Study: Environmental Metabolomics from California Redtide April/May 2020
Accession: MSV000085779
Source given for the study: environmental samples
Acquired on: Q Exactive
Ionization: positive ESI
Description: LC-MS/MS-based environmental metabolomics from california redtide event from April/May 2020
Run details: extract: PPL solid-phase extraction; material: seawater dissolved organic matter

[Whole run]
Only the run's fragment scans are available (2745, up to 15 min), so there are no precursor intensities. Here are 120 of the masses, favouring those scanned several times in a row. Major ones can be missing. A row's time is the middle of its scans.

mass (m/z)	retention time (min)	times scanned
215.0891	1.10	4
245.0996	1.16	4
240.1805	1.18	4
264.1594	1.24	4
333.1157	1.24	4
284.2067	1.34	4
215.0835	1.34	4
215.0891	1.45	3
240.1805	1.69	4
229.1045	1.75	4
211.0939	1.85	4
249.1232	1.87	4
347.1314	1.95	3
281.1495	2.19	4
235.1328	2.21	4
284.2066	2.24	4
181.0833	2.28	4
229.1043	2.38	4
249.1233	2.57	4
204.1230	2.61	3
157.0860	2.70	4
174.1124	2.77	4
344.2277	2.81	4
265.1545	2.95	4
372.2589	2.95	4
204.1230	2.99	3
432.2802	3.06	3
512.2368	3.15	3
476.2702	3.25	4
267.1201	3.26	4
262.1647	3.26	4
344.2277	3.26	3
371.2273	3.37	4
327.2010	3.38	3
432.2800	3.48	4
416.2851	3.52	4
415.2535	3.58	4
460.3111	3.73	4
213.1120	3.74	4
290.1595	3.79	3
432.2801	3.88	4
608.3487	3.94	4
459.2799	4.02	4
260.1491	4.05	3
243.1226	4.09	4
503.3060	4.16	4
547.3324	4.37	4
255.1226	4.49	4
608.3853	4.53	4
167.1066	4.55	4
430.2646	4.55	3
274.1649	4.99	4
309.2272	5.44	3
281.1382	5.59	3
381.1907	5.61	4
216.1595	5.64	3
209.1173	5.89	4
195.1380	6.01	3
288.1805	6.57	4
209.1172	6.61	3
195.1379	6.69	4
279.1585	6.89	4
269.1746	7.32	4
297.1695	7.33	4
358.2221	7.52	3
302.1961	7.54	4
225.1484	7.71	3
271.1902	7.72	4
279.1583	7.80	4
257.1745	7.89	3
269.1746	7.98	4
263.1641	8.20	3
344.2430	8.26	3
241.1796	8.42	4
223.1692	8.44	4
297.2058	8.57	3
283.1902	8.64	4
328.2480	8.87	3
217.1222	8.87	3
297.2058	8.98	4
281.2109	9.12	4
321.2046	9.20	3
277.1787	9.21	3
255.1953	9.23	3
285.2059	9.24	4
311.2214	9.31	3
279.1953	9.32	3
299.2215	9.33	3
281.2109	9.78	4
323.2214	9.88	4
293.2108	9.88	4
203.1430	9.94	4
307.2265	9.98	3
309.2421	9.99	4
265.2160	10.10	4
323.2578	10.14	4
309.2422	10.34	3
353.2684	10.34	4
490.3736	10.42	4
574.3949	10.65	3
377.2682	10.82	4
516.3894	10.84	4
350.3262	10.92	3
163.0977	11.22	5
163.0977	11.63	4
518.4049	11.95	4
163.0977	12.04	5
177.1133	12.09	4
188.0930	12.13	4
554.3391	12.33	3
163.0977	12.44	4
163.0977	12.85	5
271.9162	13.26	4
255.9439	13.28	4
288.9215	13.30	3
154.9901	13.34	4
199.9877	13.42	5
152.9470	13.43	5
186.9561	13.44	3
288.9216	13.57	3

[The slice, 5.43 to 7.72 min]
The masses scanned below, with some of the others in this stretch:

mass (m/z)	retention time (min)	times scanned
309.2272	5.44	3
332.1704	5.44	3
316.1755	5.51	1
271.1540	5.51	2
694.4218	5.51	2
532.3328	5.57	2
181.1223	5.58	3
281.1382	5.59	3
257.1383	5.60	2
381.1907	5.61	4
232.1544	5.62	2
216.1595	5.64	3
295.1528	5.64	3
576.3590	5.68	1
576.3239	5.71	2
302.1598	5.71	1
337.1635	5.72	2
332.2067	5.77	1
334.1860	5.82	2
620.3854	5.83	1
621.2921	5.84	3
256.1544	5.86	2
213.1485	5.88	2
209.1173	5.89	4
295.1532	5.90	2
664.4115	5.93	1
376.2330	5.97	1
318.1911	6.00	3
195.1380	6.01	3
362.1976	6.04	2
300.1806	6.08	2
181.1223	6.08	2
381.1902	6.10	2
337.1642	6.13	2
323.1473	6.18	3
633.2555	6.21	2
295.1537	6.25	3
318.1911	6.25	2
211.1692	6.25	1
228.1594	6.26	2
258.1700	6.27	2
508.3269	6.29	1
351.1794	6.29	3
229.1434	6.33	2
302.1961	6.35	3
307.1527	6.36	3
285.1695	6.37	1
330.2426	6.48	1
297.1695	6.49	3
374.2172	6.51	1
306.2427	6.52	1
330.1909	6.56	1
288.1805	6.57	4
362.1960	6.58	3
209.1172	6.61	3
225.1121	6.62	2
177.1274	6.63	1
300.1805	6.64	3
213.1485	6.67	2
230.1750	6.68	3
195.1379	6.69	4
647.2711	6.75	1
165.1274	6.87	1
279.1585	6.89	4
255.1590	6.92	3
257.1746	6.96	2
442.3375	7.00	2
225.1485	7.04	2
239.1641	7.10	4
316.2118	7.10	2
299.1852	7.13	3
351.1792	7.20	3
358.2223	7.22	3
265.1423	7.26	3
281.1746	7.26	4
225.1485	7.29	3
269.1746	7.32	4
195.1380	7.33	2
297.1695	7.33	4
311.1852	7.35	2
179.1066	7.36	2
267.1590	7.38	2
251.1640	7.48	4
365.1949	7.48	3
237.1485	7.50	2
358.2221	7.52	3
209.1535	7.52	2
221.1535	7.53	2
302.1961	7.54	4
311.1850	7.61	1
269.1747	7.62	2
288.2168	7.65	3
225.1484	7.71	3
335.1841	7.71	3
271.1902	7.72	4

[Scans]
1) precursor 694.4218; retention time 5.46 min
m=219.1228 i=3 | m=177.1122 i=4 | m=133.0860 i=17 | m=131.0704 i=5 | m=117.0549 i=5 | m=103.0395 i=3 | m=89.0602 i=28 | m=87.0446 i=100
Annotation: C30H64NO16+; most likely C30H60O16 as [M+NH4]+. No structure assigned. Likely class: Organooxygen compounds.
Possible structures for C30H60O16 [M+NH4]+ (probability):
  CC(=O)OCCOCCOCCOCCOCCOCCOCCOCCOCCOCCOCCOCCOCCOCCO (in silico), p=0.18
  not listed, p=0.82
Assigned peaks:
  87.0446: C4H7O2+
  89.0602: C4H9O2+
  117.0549: C5H9O3+
  131.0704: C6H11O3+

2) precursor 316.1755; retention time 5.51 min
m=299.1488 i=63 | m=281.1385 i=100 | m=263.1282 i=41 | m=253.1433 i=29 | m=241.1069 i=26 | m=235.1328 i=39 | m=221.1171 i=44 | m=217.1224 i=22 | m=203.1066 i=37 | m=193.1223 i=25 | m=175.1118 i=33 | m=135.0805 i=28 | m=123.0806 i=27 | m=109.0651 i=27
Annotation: C15H26NO6+; most likely C15H22O6 as [M+NH4]+. No structure assigned.
Assigned peaks:
  109.0651: C7H9O+
  175.1118: C12H15O+
  193.1223: C12H17O2+
  203.1066: C13H15O2+
  217.1224: C14H17O2+
  221.1171: C13H17O3+
  235.1328: C14H19O3+
  241.1069: C12H17O5+ (loss of C3H9NO)
  253.1433: C14H21O4+ (loss of CH5NO2)
  263.1282: C15H19O4+ (loss of 2 H2O + NH3)
  281.1385: C15H21O5+ (loss of H2O + NH3)

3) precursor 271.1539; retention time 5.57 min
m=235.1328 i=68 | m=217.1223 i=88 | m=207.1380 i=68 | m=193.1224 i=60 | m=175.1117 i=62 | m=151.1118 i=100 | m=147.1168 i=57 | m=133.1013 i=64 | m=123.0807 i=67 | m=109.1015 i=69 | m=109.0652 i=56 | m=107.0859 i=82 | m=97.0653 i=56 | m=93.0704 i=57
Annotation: C14H23O5+; most likely C14H22O5 as [M+H]+. No structure assigned.
Assigned peaks:
  93.0704: C7H9+
  97.0653: C6H9O+
  107.0859: C8H11+
  109.0652: C7H9O+
  109.1015: C8H13+
  147.1168: C11H15+
  151.1118: C10H15O+
  175.1117: C12H15O+
  193.1224: C12H17O2+ (loss of C2H6O3)
  207.1380: C13H19O2+ (loss of CH2O2 + H2O)
  217.1223: C14H17O2+ (loss of 3 H2O)
  235.1328: C14H19O3+ (loss of 2 H2O)

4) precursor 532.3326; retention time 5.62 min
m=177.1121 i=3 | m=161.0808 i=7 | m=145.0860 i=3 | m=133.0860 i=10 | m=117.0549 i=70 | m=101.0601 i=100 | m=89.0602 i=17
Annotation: C23H50NO12+; most likely C23H46O12 as [M+NH4]+. No structure assigned. Likely class: Carboxylic acids and derivatives.
Possible structures for C23H46O12 [M+NH4]+ (probability):
  CCOC(=O)CCOCCOCCOCCOCCOCCOCCOCCOCCOCCO, p=0.30
  CCOCCOCCOCCOCCOCCOCCOCCOCCOCCOCC(=O)OC, p=0.20
  not listed, p=0.50
Assigned peaks:
  89.0602: C4H9O2+
  101.0601: C5H9O2+
  117.0549: C5H9O3+
  161.0808: C7H13O4+

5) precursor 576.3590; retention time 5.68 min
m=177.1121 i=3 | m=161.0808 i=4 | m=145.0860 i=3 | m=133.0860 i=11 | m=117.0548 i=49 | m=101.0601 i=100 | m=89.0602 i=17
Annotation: C25H54NO13+; most likely C25H50O13 as [M+NH4]+. No structure assigned.
Possible structures for C25H50O13 [M+NH4]+ (probability):
  CCOC(=O)CCOCCOCCOCCOCCOCCOCCOCCOCCOCCOCCO, p=0.46
  CCOCCOCCOCCOCCOCCOCCOCCOCCOCCOCCOCC(=O)OC, p=0.11
  not listed, p=0.43
Assigned peaks:
  89.0602: C4H9O2+
  101.0601: C5H9O2+
  117.0548: C5H9O3+
  161.0808: C7H13O4+

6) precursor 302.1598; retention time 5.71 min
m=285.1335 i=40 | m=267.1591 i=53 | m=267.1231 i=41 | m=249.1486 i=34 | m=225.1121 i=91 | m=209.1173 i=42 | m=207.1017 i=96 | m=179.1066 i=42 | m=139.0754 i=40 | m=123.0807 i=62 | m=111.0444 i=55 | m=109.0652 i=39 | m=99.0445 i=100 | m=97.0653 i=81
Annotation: C14H24NO6+; most likely C14H20O6 as [M+NH4]+. No structure assigned.
Assigned peaks:
  97.0653: C6H9O+
  99.0445: C5H7O2+
  109.0652: C7H9O+
  111.0444: C6H7O2+
  139.0754: C8H11O2+
  179.1066: C11H15O2+
  207.1017: C12H15O3+
  209.1173: C12H17O3+ (loss of C2H7NO3)
  225.1121: C12H17O4+ (loss of C2H7NO2)
  267.1231: C14H19O5+ (loss of H2O + NH3)
  285.1335: C14H21O6+ (loss of NH3)

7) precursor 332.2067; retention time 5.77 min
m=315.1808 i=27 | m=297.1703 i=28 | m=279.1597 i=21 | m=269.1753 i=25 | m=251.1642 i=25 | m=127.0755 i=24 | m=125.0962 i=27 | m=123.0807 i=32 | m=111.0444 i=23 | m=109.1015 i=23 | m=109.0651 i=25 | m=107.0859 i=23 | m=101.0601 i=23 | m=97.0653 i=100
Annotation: Ion formula C16H30NO6+; adduct and structure open.
Assigned peaks:
  97.0653: C6H9O+
  101.0601: C5H9O2+
  107.0859: C8H11+
  109.0651: C7H9O+
  109.1015: C8H13+
  111.0444: C6H7O2+
  125.0962: C8H13O+
  127.0755: C7H11O2+
  251.1642: C15H23O3+
  269.1753: C15H25O4+ (loss of CH5NO2)
  279.1597: C16H23O4+ (loss of 2 H2O + NH3)
  297.1703: C16H25O5+ (loss of H2O + NH3)
  315.1808: C16H27O6+ (loss of NH3)

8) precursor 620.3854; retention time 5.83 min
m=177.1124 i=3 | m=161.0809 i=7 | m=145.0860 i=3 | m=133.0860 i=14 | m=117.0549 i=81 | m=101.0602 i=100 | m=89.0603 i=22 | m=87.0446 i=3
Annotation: C27H58NO14+; most likely C27H54O14 as [M+NH4]+. No structure assigned.
Possible structures for C27H54O14 [M+NH4]+ (probability):
  CCOC(=O)CCOCCOCCOCCOCCOCCOCCOCCOCCOCCOCCOCCO, p=0.51
  CCC(=O)OCCOCCOCCOCCOCCOCCOCCOCCOCCOCCOCCOCCO (in silico), p=0.03
  not listed, p=0.46
Assigned peaks:
  89.0603: C4H9O2+
  101.0602: C5H9O2+
  117.0549: C5H9O3+
  161.0809: C7H13O4+

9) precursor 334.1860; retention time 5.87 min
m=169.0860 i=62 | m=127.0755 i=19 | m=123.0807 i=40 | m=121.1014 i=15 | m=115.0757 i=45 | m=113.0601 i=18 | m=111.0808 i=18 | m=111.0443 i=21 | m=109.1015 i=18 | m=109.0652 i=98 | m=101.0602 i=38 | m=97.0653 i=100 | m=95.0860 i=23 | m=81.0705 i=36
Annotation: C15H28NO7+; most likely C15H24O7 as [M+NH4]+. No structure assigned.
Assigned peaks:
  81.0705: C6H9+
  95.0860: C7H11+
  97.0653: C6H9O+
  101.0602: C5H9O2+
  109.0652: C7H9O+
  109.1015: C8H13+
  111.0443: C6H7O2+
  111.0808: C7H11O+
  113.0601: C6H9O2+
  115.0757: C6H11O2+
  127.0755: C7H11O2+
  169.0860: C9H13O3+

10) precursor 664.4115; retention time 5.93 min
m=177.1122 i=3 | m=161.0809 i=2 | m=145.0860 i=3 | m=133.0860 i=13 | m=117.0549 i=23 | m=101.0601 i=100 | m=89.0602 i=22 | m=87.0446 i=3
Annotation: C29H62NO15+; most likely C29H58O15 as [M+NH4]+. No structure assigned.
Possible structures for C29H58O15 [M+NH4]+ (probability):
  CCOC(=O)CCOCCOCCOCCOCCOCCOCCOCCOCCOCCOCCOCCOCCO, p=0.43
  OCCOCCOCCOCCOCCOCCOCCOCCOCCOCCOCCOCCOCCOCC1CO1, p=0.05
  CC1(C)OCC(COCOCCOCCOCCOCCOCCOCCOCCOCCOCCOCCOCCO)O1, p=0.05
  not listed, p=0.47
Assigned peaks:
  89.0602: C4H9O2+
  101.0601: C5H9O2+
  117.0549: C5H9O3+

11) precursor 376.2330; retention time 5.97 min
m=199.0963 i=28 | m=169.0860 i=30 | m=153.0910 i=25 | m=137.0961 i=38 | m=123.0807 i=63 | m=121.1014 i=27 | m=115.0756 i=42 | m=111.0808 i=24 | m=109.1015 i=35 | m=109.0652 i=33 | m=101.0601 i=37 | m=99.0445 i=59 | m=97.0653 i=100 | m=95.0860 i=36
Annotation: C18H34NO7+; most likely C18H30O7 as [M+NH4]+. No structure assigned.
Assigned peaks:
  95.0860: C7H11+
  97.0653: C6H9O+
  99.0445: C5H7O2+
  101.0601: C5H9O2+
  109.0652: C7H9O+
  109.1015: C8H13+
  111.0808: C7H11O+
  115.0756: C6H11O2+
  153.0910: C9H13O2+
  169.0860: C9H13O3+
  199.0963: C10H15O4+

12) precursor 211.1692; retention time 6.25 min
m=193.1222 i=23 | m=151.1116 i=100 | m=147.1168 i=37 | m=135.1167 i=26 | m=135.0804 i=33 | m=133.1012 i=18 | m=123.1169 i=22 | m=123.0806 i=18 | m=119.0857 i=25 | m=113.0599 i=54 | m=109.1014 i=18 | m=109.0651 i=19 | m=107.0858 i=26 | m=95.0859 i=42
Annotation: C13H23O2+; most likely C13H22O2 as [M+H]+. No structure assigned.
Assigned peaks:
  95.0859: C7H11+
  107.0858: C8H11+
  109.0651: C7H9O+
  109.1014: C8H13+
  113.0599: C6H9O2+ (loss of C7H14)
  123.1169: C9H15+ (loss of C4H8O2)
  135.1167: C10H15+ (loss of C3H8O2)
  147.1168: C11H15+
  151.1116: C10H15O+ (loss of C3H8O)

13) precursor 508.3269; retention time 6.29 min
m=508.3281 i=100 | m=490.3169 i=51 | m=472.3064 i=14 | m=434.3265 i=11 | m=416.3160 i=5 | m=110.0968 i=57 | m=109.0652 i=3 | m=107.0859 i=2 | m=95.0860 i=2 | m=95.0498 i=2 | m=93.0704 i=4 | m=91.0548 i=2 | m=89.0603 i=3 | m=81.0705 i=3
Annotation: Ion formula C28H46NO7+; adduct and structure open.
Assigned peaks:
  81.0705: C6H9+
  93.0704: C7H9+
  95.0498: C6H7O+
  95.0860: C7H11+
  109.0652: C7H9O+
  110.0968: C7H12N+
  416.3160: C26H42NO3+ (loss of C2H4O4)
  434.3265: C26H44NO4+ (loss of C2H2O3)
  472.3064: C28H42NO5+ (loss of 2 H2O)
  490.3169: C28H44NO6+ (loss of H2O)
  508.3281: precursor

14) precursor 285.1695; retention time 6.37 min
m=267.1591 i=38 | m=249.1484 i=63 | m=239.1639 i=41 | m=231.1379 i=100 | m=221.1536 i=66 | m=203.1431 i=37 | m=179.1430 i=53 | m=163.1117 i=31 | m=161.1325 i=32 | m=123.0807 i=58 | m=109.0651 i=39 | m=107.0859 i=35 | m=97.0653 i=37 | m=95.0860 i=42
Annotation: Ion formula C15H25O5+; adduct and structure open.
Assigned peaks:
  95.0860: C7H11+
  97.0653: C6H9O+
  107.0859: C8H11+
  109.0651: C7H9O+
  161.1325: C12H17+
  163.1117: C11H15O+
  179.1430: C12H19O+
  203.1431: C14H19O+
  221.1536: C14H21O2+ (loss of CH2O2 + H2O)
  231.1379: C15H19O2+ (loss of 3 H2O)
  239.1639: C14H23O3+ (loss of CH2O2)
  249.1484: C15H21O3+ (loss of 2 H2O)
  267.1591: C15H23O4+ (loss of H2O)

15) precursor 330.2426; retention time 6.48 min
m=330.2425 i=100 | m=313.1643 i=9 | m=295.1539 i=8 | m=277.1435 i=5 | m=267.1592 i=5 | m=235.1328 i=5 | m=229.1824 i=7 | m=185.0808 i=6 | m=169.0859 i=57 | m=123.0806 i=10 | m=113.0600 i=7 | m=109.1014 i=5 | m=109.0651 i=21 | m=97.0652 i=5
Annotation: Ion formula C21H32NO2+; adduct and structure open.

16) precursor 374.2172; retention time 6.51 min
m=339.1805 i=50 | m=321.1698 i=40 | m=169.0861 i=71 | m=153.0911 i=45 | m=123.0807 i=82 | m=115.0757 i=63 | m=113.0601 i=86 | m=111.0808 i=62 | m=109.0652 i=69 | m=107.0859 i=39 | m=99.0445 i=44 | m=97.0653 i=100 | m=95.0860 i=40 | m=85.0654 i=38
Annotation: Ion formula C18H32NO7+; adduct and structure open.
Assigned peaks:
  85.0654: C5H9O+
  95.0860: C7H11+
  97.0653: C6H9O+
  99.0445: C5H7O2+
  107.0859: C8H11+
  109.0652: C7H9O+
  111.0808: C7H11O+
  113.0601: C6H9O2+
  115.0757: C6H11O2+
  153.0911: C9H13O2+
  169.0861: C9H13O3+
  321.1698: C18H25O5+ (loss of 2 H2O + NH3)
  339.1805: C18H27O6+ (loss of H2O + NH3)

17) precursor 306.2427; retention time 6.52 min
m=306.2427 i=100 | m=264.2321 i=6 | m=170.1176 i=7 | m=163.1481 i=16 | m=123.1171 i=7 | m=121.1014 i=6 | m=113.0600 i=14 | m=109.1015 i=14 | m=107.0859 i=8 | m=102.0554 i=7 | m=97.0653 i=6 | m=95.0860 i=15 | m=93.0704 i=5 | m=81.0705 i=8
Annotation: Ion formula C19H32NO2+; adduct and structure open.
Assigned peaks:
  81.0705: C6H9+
  93.0704: C7H9+
  95.0860: C7H11+
  97.0653: C6H9O+
  102.0554: C4H8NO2+
  107.0859: C8H11+
  109.1015: C8H13+
  113.0600: C6H9O2+
  123.1171: C9H15+
  163.1481: C12H19+
  170.1176: C9H16NO2+
  264.2321: C17H30NO+ (loss of C2H2O)
  306.2427: precursor

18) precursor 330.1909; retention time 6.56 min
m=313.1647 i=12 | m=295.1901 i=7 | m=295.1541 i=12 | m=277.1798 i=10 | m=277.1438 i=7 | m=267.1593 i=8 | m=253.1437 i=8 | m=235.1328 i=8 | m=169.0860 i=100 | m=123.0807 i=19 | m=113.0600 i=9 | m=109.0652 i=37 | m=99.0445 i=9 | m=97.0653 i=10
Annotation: C16H28NO6+; most likely C16H24O6 as [M+NH4]+. No structure assigned.
Assigned peaks:
  97.0653: C6H9O+
  99.0445: C5H7O2+
  109.0652: C7H9O+
  113.0600: C6H9O2+
  169.0860: C9H13O3+
  235.1328: C14H19O3+
  253.1437: C14H21O4+ (loss of C2H7NO2)
  267.1593: C15H23O4+ (loss of CH5NO2)
  277.1438: C16H21O4+ (loss of 2 H2O + NH3)
  295.1541: C16H23O5+ (loss of H2O + NH3)
  313.1647: C16H25O6+ (loss of NH3)

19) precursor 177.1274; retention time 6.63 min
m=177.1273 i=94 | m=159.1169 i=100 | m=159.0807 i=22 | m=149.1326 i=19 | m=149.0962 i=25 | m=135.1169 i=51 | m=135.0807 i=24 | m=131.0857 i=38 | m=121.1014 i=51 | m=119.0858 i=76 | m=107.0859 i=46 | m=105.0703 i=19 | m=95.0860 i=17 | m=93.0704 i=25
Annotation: Ion formula C12H17O+; adduct and structure open.
Assigned peaks:
  93.0704: C7H9+ (loss of C5H8O)
  95.0860: C7H11+ (loss of C5H6O)
  105.0703: C8H9+ (loss of C4H8O)
  107.0859: C8H11+ (loss of C4H6O)
  119.0858: C9H11+ (loss of C3H6O)
  131.0857: C10H11+ (loss of C2H6O)
  135.1169: C10H15+ (loss of C2H2O)
  149.1326: C11H17+ (loss of CO)
  159.1169: C12H15+ (loss of H2O)
  177.1273: precursor

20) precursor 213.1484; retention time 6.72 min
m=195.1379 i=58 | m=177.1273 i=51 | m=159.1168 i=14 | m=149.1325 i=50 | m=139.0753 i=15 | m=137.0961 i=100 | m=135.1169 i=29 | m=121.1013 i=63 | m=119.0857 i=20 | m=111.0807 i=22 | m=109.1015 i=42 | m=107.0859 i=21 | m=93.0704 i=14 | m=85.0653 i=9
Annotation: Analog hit: Loliolide | CC1(C)CC(O)CC2(C)OC(=O)C=C12 | [M+H]+ | delta +16.0313 | +CH4. So [M+H]+ of C12H20O3. The link is tentative.
Assigned peaks:
  93.0704: C7H9+
  107.0859: C8H11+
  109.1015: C8H13+
  111.0807: C7H11O+
  119.0857: C9H11+
  135.1169: C10H15+ (loss of C2H6O3)
  139.0753: C8H11O2+ (loss of C4H10O)
  149.1325: C11H17+ (loss of CH2O2 + H2O)
  159.1168: C12H15+ (loss of 3 H2O)
  177.1273: C12H17O+ (loss of 2 H2O)
  195.1379: C12H19O2+ (loss of H2O)

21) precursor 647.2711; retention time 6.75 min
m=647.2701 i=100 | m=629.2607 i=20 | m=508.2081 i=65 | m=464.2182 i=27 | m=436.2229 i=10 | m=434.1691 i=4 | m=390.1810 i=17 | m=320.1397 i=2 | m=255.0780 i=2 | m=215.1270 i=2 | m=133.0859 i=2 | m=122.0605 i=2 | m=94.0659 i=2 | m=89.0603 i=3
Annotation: C34H39N4O9+; most likely C34H38N4O9 as [M+H]+. No structure assigned. Likely class: Tetrapyrroles and derivatives.
Assigned peaks:
  436.2229: C22H32N2O7+•
  464.2182: C26H30N3O5+
  508.2081: C27H30N3O7+
  629.2607: C34H37N4O8+ (loss of H2O)
  647.2701: precursor

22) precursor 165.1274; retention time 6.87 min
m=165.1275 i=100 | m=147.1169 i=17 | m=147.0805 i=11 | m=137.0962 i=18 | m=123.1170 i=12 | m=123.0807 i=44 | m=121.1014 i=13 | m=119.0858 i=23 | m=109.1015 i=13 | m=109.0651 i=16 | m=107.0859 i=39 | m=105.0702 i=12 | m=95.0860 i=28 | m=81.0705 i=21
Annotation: Ion formula C11H17O+; adduct and structure open.
Assigned peaks:
  81.0705: C6H9+ (loss of C5H8O)
  95.0860: C7H11+ (loss of C4H6O)
  105.0702: C8H9+ (loss of C3H8O)
  107.0859: C8H11+ (loss of C3H6O)
  109.0651: C7H9O+ (loss of C4H8)
  109.1015: C8H13+ (loss of C3H4O)
  119.0858: C9H11+ (loss of C2H6O)
  123.1170: C9H15+ (loss of C2H2O)
  147.1169: C11H15+ (loss of H2O)
  165.1275: precursor

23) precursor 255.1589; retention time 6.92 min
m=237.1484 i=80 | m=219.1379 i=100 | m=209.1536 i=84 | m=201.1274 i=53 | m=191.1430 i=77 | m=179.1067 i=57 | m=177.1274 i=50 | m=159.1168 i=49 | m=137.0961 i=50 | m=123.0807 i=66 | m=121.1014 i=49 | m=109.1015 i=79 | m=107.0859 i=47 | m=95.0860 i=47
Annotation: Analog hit: Dihydroartemisinin | CC1CCC2C(C)C(O)OC3OC4(C)CCC1C32OO4 | [M+H-H2O]+ | delta -12.0000 | -C. That gives C14H23O4+. Treat the relationship as a lead only.
Assigned peaks:
  95.0860: C7H11+
  107.0859: C8H11+
  109.1015: C8H13+
  159.1168: C12H15+
  177.1274: C12H17O+ (loss of C2H6O3)
  179.1067: C11H15O2+ (loss of C3H8O2)
  191.1430: C13H19O+ (loss of CH2O2 + H2O)
  201.1274: C14H17O+ (loss of 3 H2O)
  209.1536: C13H21O2+ (loss of CH2O2)
  219.1379: C14H19O2+ (loss of 2 H2O)
  237.1484: C14H21O3+ (loss of H2O)

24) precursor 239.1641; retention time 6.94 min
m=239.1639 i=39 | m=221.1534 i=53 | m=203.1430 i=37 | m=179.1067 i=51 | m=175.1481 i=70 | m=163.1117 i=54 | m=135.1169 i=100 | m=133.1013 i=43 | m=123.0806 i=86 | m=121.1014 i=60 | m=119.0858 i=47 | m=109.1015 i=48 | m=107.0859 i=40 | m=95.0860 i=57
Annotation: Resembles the [M+H-H2O]+ spectrum of 5-hydroxyculmorin (CC1(C)C(O)CCC2(C)C3C(O)CC2(C)C(O)C31, m/z 237.1849); the precursor differs by +O -CH2. That gives C14H23O3+. Treat the relationship as a lead only.
Assigned peaks:
  95.0860: C7H11+
  107.0859: C8H11+
  109.1015: C8H13+
  119.0858: C9H11+
  135.1169: C10H15+
  163.1117: C11H15O+ (loss of C3H8O2)
  175.1481: C13H19+ (loss of CH2O2 + H2O)
  179.1067: C11H15O2+ (loss of C3H8O)
  203.1430: C14H19O+ (loss of 2 H2O)
  221.1534: C14H21O2+ (loss of H2O)
  239.1639: precursor

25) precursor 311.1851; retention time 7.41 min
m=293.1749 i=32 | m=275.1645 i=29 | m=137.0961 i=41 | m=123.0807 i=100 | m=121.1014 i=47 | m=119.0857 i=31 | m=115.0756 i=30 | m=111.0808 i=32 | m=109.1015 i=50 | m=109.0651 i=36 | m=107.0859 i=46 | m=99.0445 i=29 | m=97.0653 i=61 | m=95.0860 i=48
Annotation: Ion formula C17H27O5+; adduct and structure open.
Assigned peaks:
  95.0860: C7H11+
  97.0653: C6H9O+
  99.0445: C5H7O2+
  107.0859: C8H11+
  109.0651: C7H9O+
  109.1015: C8H13+
  111.0808: C7H11O+
  115.0756: C6H11O2+
  119.0857: C9H11+
  275.1645: C17H23O3+ (loss of 2 H2O)
  293.1749: C17H25O4+ (loss of H2O)

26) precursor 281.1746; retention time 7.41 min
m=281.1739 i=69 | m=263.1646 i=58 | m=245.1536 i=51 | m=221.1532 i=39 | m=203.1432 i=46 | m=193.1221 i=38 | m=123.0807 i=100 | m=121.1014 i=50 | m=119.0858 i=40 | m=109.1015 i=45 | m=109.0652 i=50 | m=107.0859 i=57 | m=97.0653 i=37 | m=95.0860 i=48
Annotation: Ion formula C16H25O4+; adduct and structure open.
Assigned peaks:
  95.0860: C7H11+
  97.0653: C6H9O+
  107.0859: C8H11+
  109.0652: C7H9O+
  109.1015: C8H13+
  119.0858: C9H11+
  193.1221: C12H17O2+ (loss of C4H8O2)
  203.1432: C14H19O+ (loss of C2H6O3)
  245.1536: C16H21O2+ (loss of 2 H2O)
  263.1646: C16H23O3+ (loss of H2O)
  281.1739: precursor

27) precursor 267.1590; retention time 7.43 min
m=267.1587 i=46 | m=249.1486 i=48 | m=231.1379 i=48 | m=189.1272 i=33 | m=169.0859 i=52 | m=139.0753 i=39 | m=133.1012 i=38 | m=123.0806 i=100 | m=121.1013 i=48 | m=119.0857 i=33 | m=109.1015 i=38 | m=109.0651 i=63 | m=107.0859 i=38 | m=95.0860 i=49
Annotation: Level 3: related to the [M+H]+ ion of Burrodin, C=C1C(=O)OC2CC(C)C3C(O)CC(=O)C3(C)CC12, with +H2 (+2.0157 Da). Ion C15H23O4+, neutral C15H22O4. The formula is firmer than the structure.
Assigned peaks:
  95.0860: C7H11+
  107.0859: C8H11+
  109.0651: C7H9O+
  109.1015: C8H13+
  119.0857: C9H11+
  189.1272: C13H17O+ (loss of C2H6O3)
  231.1379: C15H19O2+ (loss of 2 H2O)
  249.1486: C15H21O3+ (loss of H2O)
  267.1587: precursor

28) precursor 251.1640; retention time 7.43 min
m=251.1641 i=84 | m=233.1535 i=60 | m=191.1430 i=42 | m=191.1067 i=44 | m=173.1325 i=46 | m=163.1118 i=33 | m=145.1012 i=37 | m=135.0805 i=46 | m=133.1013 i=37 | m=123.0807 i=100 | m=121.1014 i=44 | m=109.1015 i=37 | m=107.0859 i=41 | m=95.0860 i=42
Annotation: Ion formula C15H23O3+; adduct and structure open.
Assigned peaks:
  95.0860: C7H11+
  107.0859: C8H11+
  109.1015: C8H13+
  145.1012: C11H13+
  163.1118: C11H15O+ (loss of C4H8O2)
  173.1325: C13H17+ (loss of C2H6O3)
  191.1067: C12H15O2+ (loss of C3H8O)
  191.1430: C13H19O+ (loss of C2H4O2)
  233.1535: C15H21O2+ (loss of H2O)
  251.1641: precursor

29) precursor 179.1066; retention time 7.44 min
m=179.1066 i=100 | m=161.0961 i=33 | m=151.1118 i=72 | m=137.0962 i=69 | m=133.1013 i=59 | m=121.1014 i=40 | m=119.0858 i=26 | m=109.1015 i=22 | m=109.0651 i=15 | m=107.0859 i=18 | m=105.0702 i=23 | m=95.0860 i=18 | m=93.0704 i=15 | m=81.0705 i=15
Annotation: Ion formula C11H15O2+; adduct and structure open. Likely class: Organooxygen compounds.
Assigned peaks:
  81.0705: C6H9+ (loss of C5H6O2)
  93.0704: C7H9+ (loss of C4H6O2)
  95.0860: C7H11+ (loss of C4H4O2)
  105.0702: C8H9+ (loss of C3H6O2)
  107.0859: C8H11+ (loss of C3H4O2)
  109.0651: C7H9O+ (loss of C4H6O)
  109.1015: C8H13+ (loss of C3H2O2)
  119.0858: C9H11+ (loss of C2H4O2)
  151.1118: C10H15O+ (loss of CO)
  161.0961: C11H13O+ (loss of H2O)
  179.1066: precursor

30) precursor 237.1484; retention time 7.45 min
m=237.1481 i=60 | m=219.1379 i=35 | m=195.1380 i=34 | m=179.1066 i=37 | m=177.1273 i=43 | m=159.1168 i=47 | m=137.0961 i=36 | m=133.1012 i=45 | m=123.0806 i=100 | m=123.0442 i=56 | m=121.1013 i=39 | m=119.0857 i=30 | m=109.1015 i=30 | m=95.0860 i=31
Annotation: Level 3: related to the [M+H-H2O]+ ion of Walleminone, C=C1CC(O)C(O)C(C)C(=O)CC2C1CC2(C)C, with +O -CH2 (+1.9793 Da). Ion formula C14H21O3+. The formula is firmer than the structure.
Assigned peaks:
  95.0860: C7H11+
  109.1015: C8H13+
  119.0857: C9H11+
  123.0442: C7H7O2+
  159.1168: C12H15+ (loss of C2H6O3)
  177.1273: C12H17O+ (loss of C2H4O2)
  179.1066: C11H15O2+ (loss of C3H6O)
  219.1379: C14H19O2+ (loss of H2O)
  237.1481: precursor

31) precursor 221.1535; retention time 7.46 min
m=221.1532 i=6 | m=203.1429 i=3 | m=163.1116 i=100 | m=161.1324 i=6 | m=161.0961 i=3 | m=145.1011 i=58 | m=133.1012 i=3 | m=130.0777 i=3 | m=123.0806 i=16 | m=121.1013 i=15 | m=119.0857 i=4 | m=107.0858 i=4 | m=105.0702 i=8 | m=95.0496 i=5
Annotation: Ion formula C14H21O2+; adduct and structure open.
Assigned peaks:
  95.0496: C6H7O+
  105.0702: C8H9+
  145.1011: C11H13+ (loss of C3H8O2)
  161.1324: C12H17+ (loss of C2H4O2)
  163.1116: C11H15O+ (loss of C3H6O)
  221.1532: precursor

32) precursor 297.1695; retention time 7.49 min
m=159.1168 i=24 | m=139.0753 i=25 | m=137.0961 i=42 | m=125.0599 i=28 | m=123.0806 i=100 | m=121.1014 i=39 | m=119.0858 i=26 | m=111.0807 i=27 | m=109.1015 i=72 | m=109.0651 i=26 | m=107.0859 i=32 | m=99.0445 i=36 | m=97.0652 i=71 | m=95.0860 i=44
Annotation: Ion formula C16H25O5+; adduct and structure open.
Assigned peaks:
  95.0860: C7H11+
  97.0652: C6H9O+
  99.0445: C5H7O2+
  107.0859: C8H11+
  109.0651: C7H9O+
  109.1015: C8H13+
  111.0807: C7H11O+
  119.0858: C9H11+
  125.0599: C7H9O2+
  139.0753: C8H11O2+
  159.1168: C12H15+

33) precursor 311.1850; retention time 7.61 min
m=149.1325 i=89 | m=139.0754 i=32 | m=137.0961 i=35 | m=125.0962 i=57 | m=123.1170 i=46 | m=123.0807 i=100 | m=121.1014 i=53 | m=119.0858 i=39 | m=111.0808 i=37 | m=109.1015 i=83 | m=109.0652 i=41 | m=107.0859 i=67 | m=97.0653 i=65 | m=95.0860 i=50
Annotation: Ion formula C17H27O5+; adduct and structure open.
Assigned peaks:
  95.0860: C7H11+
  97.0653: C6H9O+
  107.0859: C8H11+
  109.0652: C7H9O+
  109.1015: C8H13+
  111.0808: C7H11O+
  119.0858: C9H11+
  123.1170: C9H15+
  125.0962: C8H13O+
  139.0754: C8H11O2+
  149.1325: C11H17+

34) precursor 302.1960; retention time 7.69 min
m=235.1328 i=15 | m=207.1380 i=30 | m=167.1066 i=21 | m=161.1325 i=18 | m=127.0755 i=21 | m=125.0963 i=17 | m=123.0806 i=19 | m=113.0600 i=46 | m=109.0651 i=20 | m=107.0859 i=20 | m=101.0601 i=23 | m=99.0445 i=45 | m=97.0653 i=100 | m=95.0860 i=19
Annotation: Ion formula C15H28NO5+; adduct and structure open.
Assigned peaks:
  95.0860: C7H11+
  97.0653: C6H9O+
  99.0445: C5H7O2+
  101.0601: C5H9O2+
  107.0859: C8H11+
  109.0651: C7H9O+
  113.0600: C6H9O2+
  125.0963: C8H13O+
  127.0755: C7H11O2+
  161.1325: C12H17+
  167.1066: C10H15O2+
  207.1380: C13H19O2+
  235.1328: C14H19O3+

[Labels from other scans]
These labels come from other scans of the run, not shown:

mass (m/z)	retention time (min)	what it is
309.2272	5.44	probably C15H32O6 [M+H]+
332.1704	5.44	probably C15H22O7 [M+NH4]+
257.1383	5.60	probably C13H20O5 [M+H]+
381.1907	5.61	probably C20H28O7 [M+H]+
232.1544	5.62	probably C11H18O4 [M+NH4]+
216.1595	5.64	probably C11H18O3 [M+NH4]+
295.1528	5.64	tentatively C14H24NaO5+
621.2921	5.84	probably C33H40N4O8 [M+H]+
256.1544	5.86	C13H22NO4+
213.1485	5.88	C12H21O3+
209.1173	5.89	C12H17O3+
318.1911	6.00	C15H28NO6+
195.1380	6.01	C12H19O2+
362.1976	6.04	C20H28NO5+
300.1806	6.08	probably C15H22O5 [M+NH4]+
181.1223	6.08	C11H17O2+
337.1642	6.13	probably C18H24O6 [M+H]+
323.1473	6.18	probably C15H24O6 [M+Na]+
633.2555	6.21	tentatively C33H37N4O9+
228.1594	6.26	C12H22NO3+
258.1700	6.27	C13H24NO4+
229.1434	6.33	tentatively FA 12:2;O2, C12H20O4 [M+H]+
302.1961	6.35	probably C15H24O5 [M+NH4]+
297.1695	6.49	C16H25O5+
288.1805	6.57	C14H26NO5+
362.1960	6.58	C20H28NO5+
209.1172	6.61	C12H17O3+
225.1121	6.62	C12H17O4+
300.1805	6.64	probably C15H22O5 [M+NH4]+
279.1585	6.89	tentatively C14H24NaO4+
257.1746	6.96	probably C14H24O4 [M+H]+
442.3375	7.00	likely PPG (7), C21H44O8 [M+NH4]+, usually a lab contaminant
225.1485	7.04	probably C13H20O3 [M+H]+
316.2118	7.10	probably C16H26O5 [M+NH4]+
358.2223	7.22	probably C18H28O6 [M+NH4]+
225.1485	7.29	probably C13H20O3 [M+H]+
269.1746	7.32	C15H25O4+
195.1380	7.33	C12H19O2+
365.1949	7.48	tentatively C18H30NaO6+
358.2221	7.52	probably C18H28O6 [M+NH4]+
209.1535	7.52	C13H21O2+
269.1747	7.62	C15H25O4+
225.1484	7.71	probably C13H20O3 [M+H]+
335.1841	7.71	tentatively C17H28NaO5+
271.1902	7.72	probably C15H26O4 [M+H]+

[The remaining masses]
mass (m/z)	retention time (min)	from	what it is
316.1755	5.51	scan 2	probably C15H22O6 [M+NH4]+
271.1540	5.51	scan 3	probably C14H22O5 [M+H]+
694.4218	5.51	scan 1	probably C30H60O16 [M+NH4]+, in a PEG-type series, so probably a contaminant
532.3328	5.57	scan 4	probably C23H46O12 [M+NH4]+, in a PEG-type series, so probably a contaminant
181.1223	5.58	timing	probably [M+H-H2O]+ of the molecule that gives 216.1595 (C11H18O3)
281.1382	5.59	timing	probably [M+H-H2O]+ of the molecule that gives 316.1755 (C15H22O6)
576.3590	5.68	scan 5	probably C25H50O13 [M+NH4]+, in a PEG-type series, so probably a contaminant
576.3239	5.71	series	probably an ethoxylated polymer, one of a series 44.026 Da apart in neutral mass
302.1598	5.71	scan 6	probably C14H20O6 [M+NH4]+
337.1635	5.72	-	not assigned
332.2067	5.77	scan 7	C16H30NO6+
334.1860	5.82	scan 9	probably C15H24O7 [M+NH4]+
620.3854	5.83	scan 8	probably C27H54O14 [M+NH4]+, in a PEG-type series, so probably a contaminant
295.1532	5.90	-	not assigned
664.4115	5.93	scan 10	probably C29H58O15 [M+NH4]+, in a PEG-type series, so probably a contaminant
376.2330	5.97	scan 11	probably C18H30O7 [M+NH4]+
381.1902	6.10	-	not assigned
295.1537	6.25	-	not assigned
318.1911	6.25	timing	probably [M+NH4]+ of the molecule that gives 323.1473 (C15H24O6)
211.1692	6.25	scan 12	probably C13H22O2 [M+H]+
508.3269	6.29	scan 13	C28H46NO7+
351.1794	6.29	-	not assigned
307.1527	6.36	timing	probably [M+Na]+ of the molecule that gives 302.1961 (C15H24O5)
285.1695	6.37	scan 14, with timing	probably [M+H]+ of the molecule that gives 302.1961 (C15H24O5)
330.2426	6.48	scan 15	probably C21H32NO2+
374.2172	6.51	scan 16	C18H32NO7+
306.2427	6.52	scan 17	C19H32NO2+
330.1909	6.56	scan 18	probably C16H24O6 [M+NH4]+
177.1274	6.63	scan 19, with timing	probably [M+H-2H2O]+ of the molecule that gives 213.1485 (C12H20O3)
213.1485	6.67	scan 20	probably C12H20O3 [M+H]+
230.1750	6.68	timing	probably [M+NH4]+ of the molecule that gives 213.1485 (C12H20O3)
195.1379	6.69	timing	probably [M+H-H2O]+ of the molecule that gives 213.1485 (C12H20O3)
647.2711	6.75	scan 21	probably C34H38N4O9 [M+H]+
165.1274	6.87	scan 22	C11H17O+
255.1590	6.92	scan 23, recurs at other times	C14H23O4+ (perhaps background, or a peak's tail)
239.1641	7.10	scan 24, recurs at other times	C14H23O3+ (perhaps background, or a peak's tail)
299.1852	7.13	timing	probably [M+H]+ of the molecule that gives 316.2118 (C16H26O5)
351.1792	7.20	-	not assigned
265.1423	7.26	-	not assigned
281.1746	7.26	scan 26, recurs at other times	C16H25O4+ (perhaps background, or a peak's tail)
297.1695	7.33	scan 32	C16H25O5+
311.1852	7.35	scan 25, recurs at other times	C17H27O5+ (perhaps background, or a peak's tail)
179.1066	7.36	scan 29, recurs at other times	C11H15O2+ (perhaps background, or a peak's tail)
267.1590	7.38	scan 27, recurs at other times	probably C15H22O4 [M+H]+ (perhaps background, or a peak's tail)
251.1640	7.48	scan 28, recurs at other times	C15H23O3+ (perhaps background, or a peak's tail)
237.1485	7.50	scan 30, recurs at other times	C14H21O3+ (perhaps background, or a peak's tail)
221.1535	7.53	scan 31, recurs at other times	C14H21O2+ (perhaps background, or a peak's tail)
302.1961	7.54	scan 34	C15H28NO5+
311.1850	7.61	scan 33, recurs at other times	C17H27O5+ (perhaps background, or a peak's tail)
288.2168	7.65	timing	probably [M+NH4]+ of the molecule that gives 271.1902 (C15H26O4)

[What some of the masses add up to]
- At 5.51 min, 2 masses probably come from one molecule, C15H22O6: 316.1755 [M+NH4]+ and 281.1382 [M+H-H2O]+.
- At 5.64 min, 2 masses probably come from one molecule, C11H18O3: 216.1595 [M+NH4]+ and 181.1223 [M+H-H2O]+.
- At 6.18 min, 2 masses probably come from one molecule, C15H24O6: 323.1473 [M+Na]+ and 318.1911 [M+NH4]+.
- At 6.35 min, 3 masses probably come from one molecule, C15H24O5: 302.1961 [M+NH4]+, 285.1695 [M+H]+ and 307.1527 [M+Na]+.
- At 6.67 min, 4 masses probably come from one molecule, C12H20O3: 213.1485 [M+H]+, 230.1750 [M+NH4]+, 195.1379 [M+H-H2O]+ and 177.1274 [M+H-2H2O]+.
- At 7.10 min, 2 masses probably come from one molecule, C16H26O5: 316.2118 [M+NH4]+ and 299.1852 [M+H]+.
- At 7.72 min, 2 masses probably come from one molecule, C15H26O4: 271.1902 [M+H]+ and 288.2168 [M+NH4]+.